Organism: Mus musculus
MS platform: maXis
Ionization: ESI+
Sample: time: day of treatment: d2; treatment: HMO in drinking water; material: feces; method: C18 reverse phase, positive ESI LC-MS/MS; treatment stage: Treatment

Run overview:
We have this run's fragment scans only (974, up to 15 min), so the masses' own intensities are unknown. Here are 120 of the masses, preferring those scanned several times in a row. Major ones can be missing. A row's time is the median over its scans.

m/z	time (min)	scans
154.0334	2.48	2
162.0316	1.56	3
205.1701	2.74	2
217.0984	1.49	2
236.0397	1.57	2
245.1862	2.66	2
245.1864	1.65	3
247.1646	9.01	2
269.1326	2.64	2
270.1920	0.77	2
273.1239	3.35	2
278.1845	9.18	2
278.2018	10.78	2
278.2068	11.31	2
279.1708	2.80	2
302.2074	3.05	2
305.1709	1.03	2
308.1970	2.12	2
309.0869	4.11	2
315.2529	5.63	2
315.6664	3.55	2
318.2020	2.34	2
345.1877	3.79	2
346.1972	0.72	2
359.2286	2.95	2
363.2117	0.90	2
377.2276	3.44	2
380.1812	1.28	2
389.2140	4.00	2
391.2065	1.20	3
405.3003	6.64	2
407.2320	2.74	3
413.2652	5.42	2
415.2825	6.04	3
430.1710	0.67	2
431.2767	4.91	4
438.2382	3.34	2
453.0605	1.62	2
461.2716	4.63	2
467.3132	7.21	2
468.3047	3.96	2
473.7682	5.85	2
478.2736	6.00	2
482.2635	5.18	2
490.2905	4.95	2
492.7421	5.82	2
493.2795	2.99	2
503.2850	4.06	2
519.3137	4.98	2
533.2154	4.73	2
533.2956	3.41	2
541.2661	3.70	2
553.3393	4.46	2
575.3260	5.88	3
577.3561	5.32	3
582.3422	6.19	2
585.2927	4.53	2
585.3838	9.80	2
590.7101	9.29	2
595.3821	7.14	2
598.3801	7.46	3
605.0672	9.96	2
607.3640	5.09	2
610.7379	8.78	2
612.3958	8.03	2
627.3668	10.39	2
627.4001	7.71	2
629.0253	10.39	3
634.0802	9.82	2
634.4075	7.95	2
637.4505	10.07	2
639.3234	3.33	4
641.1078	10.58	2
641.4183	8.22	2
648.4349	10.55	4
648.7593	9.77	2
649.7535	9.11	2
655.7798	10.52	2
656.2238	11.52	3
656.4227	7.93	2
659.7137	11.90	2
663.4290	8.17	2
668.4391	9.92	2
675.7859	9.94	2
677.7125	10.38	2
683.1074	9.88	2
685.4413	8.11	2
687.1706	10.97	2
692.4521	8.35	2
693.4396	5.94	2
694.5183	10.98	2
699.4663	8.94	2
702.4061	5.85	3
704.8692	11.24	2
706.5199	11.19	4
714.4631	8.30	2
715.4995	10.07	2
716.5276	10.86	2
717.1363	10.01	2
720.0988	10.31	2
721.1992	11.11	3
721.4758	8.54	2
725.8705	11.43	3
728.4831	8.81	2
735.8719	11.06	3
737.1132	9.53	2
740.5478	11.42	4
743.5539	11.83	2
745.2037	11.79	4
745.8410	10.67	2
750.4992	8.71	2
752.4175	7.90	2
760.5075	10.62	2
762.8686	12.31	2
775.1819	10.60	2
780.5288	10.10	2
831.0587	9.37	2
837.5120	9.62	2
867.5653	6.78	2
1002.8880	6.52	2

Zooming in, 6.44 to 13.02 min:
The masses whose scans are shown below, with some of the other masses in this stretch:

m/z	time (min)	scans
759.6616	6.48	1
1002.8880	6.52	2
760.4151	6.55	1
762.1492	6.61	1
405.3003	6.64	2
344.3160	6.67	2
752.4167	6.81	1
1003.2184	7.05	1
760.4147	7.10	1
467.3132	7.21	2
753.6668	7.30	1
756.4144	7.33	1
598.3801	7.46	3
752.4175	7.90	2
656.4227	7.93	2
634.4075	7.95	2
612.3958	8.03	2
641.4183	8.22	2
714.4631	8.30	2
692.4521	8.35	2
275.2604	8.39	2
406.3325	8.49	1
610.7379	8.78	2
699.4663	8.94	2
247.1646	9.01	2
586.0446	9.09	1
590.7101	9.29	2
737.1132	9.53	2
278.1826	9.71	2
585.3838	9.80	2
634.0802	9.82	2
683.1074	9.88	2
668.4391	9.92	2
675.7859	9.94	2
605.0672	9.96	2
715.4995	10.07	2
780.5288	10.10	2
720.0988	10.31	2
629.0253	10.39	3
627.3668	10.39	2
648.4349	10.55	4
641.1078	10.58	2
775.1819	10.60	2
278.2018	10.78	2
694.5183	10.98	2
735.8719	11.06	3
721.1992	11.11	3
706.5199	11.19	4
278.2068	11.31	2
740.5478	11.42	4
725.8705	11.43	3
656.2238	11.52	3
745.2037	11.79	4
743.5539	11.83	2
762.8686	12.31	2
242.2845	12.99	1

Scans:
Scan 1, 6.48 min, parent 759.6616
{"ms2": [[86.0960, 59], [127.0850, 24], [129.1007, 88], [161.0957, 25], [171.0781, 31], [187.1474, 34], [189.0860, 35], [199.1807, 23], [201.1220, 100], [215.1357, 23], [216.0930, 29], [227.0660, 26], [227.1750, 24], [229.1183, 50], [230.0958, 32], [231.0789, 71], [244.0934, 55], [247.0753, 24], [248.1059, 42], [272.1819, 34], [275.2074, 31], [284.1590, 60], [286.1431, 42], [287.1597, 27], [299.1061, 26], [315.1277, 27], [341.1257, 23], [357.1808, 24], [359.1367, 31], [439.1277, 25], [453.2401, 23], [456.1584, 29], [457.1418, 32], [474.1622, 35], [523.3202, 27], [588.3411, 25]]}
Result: By mass alone: 86.0960 C5H12N+. Commonly read as 86.0960 (leucine or isoleucine immonium), though other structures fit. No formula scored well. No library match.

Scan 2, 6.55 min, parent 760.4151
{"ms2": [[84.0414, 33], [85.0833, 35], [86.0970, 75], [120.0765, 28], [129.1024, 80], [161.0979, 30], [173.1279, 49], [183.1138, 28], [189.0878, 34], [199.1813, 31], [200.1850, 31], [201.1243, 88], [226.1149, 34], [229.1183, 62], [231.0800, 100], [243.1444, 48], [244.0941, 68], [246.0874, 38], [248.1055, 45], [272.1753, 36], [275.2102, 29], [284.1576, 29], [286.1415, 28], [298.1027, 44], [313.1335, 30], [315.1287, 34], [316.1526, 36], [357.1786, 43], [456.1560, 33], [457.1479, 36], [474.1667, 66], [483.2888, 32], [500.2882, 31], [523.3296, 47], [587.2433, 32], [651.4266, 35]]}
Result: By mass alone: 129.1024 C6H13N2O+, 86.0970 C5H12N+. Commonly read as 86.0970 (leucine or isoleucine immonium), though other structures fit. No formula scored well. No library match.

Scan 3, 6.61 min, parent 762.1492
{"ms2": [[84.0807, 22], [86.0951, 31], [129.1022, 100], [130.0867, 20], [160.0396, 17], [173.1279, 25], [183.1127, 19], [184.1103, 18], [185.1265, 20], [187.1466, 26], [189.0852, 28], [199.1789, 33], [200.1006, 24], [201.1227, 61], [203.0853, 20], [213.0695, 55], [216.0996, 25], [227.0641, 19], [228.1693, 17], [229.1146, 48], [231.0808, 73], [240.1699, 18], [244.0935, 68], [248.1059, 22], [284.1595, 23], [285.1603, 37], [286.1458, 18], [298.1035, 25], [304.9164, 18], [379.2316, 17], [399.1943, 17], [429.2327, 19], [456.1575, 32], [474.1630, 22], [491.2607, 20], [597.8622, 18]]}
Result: By mass alone: 130.0867 C6H12NO2+, 129.1022 C6H13N2O+, 84.0807 C5H10N+. Commonly read as 84.0807 (lysine or pipecolate immonium), though other structures fit. No formula scored well. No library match.

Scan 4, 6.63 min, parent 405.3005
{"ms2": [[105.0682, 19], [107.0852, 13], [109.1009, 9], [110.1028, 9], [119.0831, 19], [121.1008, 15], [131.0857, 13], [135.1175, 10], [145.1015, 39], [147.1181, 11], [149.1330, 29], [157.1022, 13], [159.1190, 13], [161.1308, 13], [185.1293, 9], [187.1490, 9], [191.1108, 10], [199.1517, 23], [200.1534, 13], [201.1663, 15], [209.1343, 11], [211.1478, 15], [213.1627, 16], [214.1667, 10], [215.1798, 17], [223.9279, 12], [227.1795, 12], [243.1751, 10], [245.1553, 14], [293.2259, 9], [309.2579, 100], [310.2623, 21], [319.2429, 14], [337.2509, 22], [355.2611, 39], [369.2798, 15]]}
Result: C25H40O4, [M+H]+: methyl (3alpha)-3-hydroxy-12-oxocholan-24-oate or an isomer (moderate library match). COC(=O)CCC(C)C1CCC2C3CCC4CC(O)CCC4(C)C3CC(=O)C12C. (Lipids and lipid-like molecules / Steroids and steroid derivatives).
Peak assignments: 107.0852 C8H11+; 109.1009 C8H13+; 121.1008 C9H13+; 131.0857 C10H11+; 135.1175 C10H15+; 145.1015 C11H13+; 149.1330 C11H17+; 213.1627 C16H21+; 215.1798 C16H23+; 227.1795 C17H23+; 309.2579 C23H33+; 319.2429 C24H31+; 337.2509 C24H33O+; 355.2611 C24H35O2+; 369.2798 C25H37O2+ loss of 2 H2O

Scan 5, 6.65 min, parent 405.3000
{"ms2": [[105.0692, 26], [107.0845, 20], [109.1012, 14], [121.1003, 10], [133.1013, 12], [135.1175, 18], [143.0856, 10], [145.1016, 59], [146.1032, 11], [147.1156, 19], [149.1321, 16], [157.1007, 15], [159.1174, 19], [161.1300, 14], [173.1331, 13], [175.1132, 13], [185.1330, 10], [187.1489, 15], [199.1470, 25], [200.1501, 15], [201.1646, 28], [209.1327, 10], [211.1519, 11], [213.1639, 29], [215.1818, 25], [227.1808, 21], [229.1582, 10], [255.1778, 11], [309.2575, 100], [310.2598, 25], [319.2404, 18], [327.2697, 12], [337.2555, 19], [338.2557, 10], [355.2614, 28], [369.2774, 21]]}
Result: Level 3: C25H40O4 | [M+H]+ | methyl (3alpha)-3-hydroxy-12-oxocholan-24-oate or isomer | C12CCC(C(C)CCC(=O)OC)C1(C)C(=O)CC1C2CCC2CC(O)CCC21C. Belongs to Lipids and lipid-like molecules > Steroids and steroid derivatives.
Peak assignments: 105.0692 C8H9+; 107.0845 C8H11+; 109.1012 C8H13+; 121.1003 C9H13+; 133.1013 C10H13+; 135.1175 C10H15+; 143.0856 C11H11+; 145.1016 C11H13+; 149.1321 C11H17+; 157.1007 C12H13+; 159.1174 C12H15+; 173.1331 C13H17+; 185.1330 C14H17+; 187.1489 C14H19+; 199.1470 C15H19+; 201.1646 C15H21+; 209.1327 C16H17+; 213.1639 C16H21+; 229.1582 C16H21O+; 309.2575 C23H33+; 319.2404 C24H31+; 355.2614 C24H35O2+; 369.2774 C25H37O2+ loss of 2 H2O

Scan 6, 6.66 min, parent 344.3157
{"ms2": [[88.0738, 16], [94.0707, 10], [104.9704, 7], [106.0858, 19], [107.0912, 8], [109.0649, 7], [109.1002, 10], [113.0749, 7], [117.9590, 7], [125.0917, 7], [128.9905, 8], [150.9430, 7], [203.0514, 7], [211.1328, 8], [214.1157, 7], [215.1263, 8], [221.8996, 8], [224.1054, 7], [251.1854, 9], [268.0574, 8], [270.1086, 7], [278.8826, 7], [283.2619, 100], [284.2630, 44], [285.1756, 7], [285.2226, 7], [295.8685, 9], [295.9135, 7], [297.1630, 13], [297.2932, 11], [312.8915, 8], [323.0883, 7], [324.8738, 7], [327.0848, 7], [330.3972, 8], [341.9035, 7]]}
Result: Ion formula C20H42NO3+; adduct and structure open.
Structure candidates for C20H41NO3 [M+H]+, most likely first: N,N-bis(2-hydroxyethyl)hexadecanamide, CCCCCCCCCCCCCCCC(=O)N(CCO)CCO 0.23; 2-(2-aminoethoxy)ethyl hexadecanoate, CCCCCCCCCCCCCCCC(=O)OCCOCCN 0.03; something else 0.74
Peak assignments: 106.0858 C4H12NO2+; 109.0649 C7H9O+; 109.1002 C8H13+; 283.2619 C18H35O2+ loss of C2H7NO

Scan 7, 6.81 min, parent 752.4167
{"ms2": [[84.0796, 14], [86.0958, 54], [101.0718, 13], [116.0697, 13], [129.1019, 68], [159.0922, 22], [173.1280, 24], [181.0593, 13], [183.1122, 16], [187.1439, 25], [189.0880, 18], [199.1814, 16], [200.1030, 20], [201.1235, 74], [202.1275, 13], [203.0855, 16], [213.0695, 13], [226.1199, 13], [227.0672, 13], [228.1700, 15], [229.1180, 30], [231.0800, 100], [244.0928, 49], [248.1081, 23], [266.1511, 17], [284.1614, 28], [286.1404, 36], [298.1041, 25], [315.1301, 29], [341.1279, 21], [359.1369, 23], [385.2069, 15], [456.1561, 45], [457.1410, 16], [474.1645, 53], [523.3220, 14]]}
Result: By mass alone: 116.0697 C5H10NO2+, 86.0958 C5H12N+. Commonly read as 86.0958 (leucine or isoleucine immonium), though other structures fit. No formula scored well. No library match.

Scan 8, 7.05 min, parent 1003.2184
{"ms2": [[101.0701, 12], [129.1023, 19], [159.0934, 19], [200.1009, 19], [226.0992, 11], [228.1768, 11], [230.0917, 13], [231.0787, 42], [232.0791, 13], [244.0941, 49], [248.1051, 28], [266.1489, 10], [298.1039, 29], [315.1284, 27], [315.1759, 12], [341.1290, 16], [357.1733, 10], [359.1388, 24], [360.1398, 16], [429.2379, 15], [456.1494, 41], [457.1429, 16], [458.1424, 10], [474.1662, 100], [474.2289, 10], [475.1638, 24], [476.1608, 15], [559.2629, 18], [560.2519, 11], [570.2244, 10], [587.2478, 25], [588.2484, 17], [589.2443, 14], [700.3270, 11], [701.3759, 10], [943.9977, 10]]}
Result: By mass alone: 129.1023 C6H13N2O+, 101.0701 C4H9N2O+. No formula scored well. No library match.

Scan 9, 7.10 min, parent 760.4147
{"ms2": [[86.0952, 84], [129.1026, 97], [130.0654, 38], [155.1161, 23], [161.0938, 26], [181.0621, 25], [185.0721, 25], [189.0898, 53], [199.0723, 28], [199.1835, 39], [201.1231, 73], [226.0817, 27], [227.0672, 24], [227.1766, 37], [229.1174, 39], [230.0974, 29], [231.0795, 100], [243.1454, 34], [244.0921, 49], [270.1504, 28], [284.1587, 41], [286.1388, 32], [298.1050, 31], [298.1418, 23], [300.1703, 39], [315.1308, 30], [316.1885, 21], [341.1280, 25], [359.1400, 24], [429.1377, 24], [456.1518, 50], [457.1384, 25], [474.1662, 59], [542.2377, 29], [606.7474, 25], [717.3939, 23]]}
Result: By mass alone: 130.0654 C9H8N+, 129.1026 C6H13N2O+. Commonly read as 130.0654 (indole methylene), though other structures fit. No formula scored well. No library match.

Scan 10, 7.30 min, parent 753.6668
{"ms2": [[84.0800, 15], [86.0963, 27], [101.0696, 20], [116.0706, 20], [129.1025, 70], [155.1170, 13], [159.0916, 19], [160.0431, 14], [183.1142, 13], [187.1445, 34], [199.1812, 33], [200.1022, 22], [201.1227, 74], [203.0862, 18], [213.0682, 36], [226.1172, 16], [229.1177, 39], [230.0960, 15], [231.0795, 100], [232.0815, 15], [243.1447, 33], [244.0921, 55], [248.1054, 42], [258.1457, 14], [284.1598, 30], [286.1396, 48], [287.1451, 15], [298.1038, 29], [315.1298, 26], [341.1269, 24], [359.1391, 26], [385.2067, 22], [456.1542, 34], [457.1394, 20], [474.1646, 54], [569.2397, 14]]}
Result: By mass alone: 159.0916 C10H11N2+, 129.1025 C6H13N2O+, 116.0706 C5H10NO2+, 86.0963 C5H12N+, 84.0800 C5H10N+. Commonly read as 159.0916 (tryptophan immonium), 86.0963 (leucine or isoleucine immonium), 84.0800 (lysine or pipecolate immonium), though other structures fit. No formula scored well. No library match.

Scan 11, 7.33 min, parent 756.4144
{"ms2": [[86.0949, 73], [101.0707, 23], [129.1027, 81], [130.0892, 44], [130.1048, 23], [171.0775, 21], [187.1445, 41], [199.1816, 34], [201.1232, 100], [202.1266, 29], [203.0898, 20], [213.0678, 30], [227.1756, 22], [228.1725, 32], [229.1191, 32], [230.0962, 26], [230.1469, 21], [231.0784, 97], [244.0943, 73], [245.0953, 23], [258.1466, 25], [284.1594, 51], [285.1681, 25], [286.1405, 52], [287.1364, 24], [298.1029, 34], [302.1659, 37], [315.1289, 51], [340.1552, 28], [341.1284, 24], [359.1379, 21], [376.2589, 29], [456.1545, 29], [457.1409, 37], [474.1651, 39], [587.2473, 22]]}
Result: By mass alone: 129.1027 C6H13N2O+, 101.0707 C4H9N2O+. No formula scored well. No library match.

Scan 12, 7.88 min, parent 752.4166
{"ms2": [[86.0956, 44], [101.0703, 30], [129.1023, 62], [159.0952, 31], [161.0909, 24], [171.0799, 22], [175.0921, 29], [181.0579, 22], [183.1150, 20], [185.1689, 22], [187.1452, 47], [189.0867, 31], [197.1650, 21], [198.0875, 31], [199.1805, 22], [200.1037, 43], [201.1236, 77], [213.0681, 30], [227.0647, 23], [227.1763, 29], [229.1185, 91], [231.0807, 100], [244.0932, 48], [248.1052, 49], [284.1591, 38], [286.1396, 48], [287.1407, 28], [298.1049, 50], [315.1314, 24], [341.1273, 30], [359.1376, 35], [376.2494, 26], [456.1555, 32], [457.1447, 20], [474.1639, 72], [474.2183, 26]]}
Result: By mass alone: 129.1023 C6H13N2O+, 101.0703 C4H9N2O+, 86.0956 C5H12N+. Commonly read as 86.0956 (leucine or isoleucine immonium), though other structures fit. No formula scored well. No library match.

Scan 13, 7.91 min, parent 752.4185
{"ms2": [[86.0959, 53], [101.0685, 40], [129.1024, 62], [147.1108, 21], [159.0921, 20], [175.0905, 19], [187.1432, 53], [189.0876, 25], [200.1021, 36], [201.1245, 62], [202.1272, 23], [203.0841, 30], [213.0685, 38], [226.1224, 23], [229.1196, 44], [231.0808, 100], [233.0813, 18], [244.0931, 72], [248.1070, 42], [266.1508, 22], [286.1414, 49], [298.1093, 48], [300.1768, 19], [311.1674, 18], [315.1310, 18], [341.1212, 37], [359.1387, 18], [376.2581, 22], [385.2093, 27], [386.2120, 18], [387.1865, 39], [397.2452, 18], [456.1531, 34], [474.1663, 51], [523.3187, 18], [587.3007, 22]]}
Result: Formula C42H51F2N9O2 ([M+H]+), rings plus double bonds: 21. No structure assigned.
Peak assignments: 86.0959 C5H12N+; 129.1024 C6H13N2O+; 187.1432 C9H19N2O2+; 189.0876 C8H9N6+; 203.0841 C6H9F2N6+; 213.0685 C7H7F2N6+; 233.0813 C14H9N4+; 266.1508 C11H17FN7+; 341.1212 C18H15F2N4O+; 359.1387 C15H16FN8O2+; 456.1531 C27H20F2N3O2+

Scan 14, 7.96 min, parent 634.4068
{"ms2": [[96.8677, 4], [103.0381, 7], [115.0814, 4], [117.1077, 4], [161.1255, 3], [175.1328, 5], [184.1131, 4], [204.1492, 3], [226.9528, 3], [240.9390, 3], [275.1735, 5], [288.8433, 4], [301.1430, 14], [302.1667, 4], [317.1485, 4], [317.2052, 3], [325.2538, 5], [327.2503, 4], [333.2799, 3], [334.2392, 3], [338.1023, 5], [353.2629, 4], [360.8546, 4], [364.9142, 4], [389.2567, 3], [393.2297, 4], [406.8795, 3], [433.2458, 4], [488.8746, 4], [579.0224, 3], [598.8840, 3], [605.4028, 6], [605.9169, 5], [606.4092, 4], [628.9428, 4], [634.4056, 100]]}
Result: Mass differences fit CO to 606.4092. By mass alone: 103.0381 C4H7O3+. No formula scored well. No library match.

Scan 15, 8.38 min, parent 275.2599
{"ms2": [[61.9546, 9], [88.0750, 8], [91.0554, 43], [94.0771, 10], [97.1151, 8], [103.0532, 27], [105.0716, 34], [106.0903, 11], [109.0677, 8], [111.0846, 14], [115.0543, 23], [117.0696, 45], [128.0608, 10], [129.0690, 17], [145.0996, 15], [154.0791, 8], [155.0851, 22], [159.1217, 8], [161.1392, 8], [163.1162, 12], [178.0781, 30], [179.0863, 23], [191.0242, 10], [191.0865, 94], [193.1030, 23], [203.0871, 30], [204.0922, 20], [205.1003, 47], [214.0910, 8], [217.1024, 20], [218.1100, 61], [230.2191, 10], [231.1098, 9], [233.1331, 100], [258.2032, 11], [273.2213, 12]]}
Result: No formula scored well. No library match.

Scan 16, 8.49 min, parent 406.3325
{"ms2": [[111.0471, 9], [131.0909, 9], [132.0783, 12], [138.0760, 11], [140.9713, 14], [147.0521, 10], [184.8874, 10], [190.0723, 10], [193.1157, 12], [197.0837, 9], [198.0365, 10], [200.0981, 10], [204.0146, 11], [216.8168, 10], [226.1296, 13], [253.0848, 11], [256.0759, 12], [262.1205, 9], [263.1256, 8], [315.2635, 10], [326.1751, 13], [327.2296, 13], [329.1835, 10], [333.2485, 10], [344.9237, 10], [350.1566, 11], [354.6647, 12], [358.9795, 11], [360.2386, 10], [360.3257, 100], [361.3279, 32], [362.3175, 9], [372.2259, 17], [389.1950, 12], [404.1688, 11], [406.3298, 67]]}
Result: Ion formula probably C25H44NO3+. Much of the strong signal is not assigned to this ion.

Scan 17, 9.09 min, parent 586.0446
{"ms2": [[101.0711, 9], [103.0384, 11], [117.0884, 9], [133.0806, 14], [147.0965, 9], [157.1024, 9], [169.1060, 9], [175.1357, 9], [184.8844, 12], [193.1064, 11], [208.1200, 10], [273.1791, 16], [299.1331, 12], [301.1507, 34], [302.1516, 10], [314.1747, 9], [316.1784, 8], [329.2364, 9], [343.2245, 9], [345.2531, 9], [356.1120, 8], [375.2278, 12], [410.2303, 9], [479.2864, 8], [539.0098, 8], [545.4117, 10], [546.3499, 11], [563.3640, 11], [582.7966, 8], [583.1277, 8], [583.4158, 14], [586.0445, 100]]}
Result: By mass alone: 103.0384 C4H7O3+, 101.0711 C4H9N2O+. No formula scored well. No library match.

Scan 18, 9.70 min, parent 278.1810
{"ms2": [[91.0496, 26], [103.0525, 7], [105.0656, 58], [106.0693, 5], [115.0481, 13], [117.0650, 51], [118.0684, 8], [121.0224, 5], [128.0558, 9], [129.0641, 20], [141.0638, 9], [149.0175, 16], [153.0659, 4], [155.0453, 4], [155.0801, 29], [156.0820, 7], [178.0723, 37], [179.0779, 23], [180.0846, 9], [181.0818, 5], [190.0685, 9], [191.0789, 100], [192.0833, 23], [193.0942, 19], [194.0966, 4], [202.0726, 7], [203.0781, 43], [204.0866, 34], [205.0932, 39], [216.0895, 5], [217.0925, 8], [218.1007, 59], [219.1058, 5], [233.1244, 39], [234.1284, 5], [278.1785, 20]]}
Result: By mass alone: 117.0650 C4H9N2O2+, 105.0656 C3H9N2O2+. No formula scored well. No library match.

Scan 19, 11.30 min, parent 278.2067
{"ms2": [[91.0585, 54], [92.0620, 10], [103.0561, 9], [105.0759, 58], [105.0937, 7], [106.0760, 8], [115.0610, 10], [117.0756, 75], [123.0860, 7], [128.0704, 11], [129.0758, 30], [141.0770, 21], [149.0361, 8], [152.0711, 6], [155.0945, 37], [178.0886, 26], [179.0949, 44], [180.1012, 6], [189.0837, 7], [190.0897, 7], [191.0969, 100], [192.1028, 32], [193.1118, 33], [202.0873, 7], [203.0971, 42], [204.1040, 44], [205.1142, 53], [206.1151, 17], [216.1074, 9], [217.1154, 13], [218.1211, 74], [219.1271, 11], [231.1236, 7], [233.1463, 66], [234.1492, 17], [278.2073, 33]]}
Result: No formula scored well. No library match.

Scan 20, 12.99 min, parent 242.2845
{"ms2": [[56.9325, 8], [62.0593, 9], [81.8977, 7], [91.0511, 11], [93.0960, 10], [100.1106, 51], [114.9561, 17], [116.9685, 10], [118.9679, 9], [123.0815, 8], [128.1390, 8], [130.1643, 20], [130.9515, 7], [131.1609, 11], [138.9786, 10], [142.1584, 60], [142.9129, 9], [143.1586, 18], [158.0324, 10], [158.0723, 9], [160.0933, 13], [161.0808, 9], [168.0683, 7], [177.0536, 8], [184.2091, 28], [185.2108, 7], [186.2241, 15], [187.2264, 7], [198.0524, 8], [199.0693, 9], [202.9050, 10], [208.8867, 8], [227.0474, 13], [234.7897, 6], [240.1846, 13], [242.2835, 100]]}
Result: Tentatively Tetrabutylammonium, CCCC[N+](CCCC)(CCCC)CCCC (C16H36N, [M]+).

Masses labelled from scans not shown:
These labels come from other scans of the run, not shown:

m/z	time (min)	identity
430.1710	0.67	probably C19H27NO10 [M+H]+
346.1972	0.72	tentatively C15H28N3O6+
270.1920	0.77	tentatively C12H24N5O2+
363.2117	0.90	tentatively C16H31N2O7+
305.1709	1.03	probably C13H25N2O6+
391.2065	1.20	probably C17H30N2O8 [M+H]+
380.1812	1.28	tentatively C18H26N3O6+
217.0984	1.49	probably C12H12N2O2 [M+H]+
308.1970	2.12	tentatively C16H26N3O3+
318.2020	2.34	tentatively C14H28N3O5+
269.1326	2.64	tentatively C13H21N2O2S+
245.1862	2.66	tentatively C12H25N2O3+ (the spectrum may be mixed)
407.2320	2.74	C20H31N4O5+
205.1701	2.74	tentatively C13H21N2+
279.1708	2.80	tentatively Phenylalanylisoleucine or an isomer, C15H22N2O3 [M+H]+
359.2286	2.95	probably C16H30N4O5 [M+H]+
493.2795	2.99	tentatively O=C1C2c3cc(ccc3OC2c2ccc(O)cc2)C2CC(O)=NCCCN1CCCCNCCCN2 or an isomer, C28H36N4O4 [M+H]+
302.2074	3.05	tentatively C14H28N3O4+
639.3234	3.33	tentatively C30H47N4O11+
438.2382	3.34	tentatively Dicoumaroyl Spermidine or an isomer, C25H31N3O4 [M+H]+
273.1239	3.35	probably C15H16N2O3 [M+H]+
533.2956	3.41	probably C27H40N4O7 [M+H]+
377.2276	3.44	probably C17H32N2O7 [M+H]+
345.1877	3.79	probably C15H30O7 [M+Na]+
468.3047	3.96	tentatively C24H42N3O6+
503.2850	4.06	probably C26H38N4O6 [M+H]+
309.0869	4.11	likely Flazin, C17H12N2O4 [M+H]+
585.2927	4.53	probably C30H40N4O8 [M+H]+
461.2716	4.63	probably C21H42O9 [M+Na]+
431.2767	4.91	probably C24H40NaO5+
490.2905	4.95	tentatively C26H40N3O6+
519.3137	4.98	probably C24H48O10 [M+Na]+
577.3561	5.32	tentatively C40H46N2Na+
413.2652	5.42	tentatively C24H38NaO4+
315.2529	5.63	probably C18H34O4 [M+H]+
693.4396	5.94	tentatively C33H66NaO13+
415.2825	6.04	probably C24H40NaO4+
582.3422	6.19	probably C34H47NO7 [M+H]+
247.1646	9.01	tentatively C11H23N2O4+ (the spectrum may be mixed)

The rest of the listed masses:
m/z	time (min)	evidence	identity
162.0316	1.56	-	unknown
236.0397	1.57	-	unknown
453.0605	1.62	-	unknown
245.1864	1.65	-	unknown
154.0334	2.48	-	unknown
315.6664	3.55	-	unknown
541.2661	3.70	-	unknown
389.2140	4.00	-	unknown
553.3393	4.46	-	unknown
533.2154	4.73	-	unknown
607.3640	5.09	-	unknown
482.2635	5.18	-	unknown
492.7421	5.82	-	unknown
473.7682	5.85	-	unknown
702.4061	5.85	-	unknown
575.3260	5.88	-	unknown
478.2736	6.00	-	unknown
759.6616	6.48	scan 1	unknown
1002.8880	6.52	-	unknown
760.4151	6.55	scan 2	unknown
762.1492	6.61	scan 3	unknown
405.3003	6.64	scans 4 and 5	tentatively methyl (3alpha)-3-hydroxy-12-oxocholan-24-oate or an isomer, C25H40O4 [M+H]+
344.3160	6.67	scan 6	C20H42NO3+
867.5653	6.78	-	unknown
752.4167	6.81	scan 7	unknown
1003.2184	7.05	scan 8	unknown
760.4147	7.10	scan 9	unknown
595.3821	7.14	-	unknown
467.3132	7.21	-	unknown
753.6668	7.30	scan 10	unknown
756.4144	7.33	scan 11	unknown
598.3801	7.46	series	probably a PEG-type polymer or detergent, in a series with steps of C2H4O
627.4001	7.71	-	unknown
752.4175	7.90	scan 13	probably C42H51F2N9O2 [M+H]+
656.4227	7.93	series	probably a PEG-type polymer or detergent, in a series with steps of C2H4O
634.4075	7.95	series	probably a PEG-type polymer or detergent, in a series with steps of C2H4O
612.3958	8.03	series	probably a PEG-type polymer or detergent, in a series with steps of C2H4O
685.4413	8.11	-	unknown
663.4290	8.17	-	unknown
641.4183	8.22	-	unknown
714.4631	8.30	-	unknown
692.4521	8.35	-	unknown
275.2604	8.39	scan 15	unknown
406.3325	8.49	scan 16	tentatively C25H44NO3+ (the spectrum may be mixed)
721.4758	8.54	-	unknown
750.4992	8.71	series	probably a PEG-type polymer or detergent, in a series with steps of C2H4O
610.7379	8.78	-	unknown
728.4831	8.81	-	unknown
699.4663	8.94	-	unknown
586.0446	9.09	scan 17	unknown
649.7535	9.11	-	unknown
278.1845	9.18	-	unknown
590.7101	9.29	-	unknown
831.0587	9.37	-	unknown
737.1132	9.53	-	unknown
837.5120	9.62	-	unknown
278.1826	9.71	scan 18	unknown
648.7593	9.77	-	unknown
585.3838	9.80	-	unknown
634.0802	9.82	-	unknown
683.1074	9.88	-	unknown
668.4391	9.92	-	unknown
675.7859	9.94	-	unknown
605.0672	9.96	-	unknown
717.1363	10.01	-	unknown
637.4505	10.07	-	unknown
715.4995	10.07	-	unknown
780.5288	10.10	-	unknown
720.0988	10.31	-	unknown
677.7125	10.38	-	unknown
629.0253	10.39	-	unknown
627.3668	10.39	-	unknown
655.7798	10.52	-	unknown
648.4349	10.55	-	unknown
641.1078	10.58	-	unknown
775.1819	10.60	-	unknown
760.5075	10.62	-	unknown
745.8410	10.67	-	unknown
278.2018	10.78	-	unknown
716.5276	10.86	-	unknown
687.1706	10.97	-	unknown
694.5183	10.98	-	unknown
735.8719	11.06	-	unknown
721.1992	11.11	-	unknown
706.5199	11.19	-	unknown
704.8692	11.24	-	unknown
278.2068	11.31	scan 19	unknown
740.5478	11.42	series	probably a PEG-type polymer or detergent, in a series with steps of C2H4O
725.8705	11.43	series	probably a PEG-type polymer or detergent, in a series with steps of C2H4O
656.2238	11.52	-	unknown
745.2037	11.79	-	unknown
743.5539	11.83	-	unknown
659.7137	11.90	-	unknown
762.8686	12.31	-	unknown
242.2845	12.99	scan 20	tentatively Tetrabutylammonium, C16H36N [M]+, usually a lab contaminant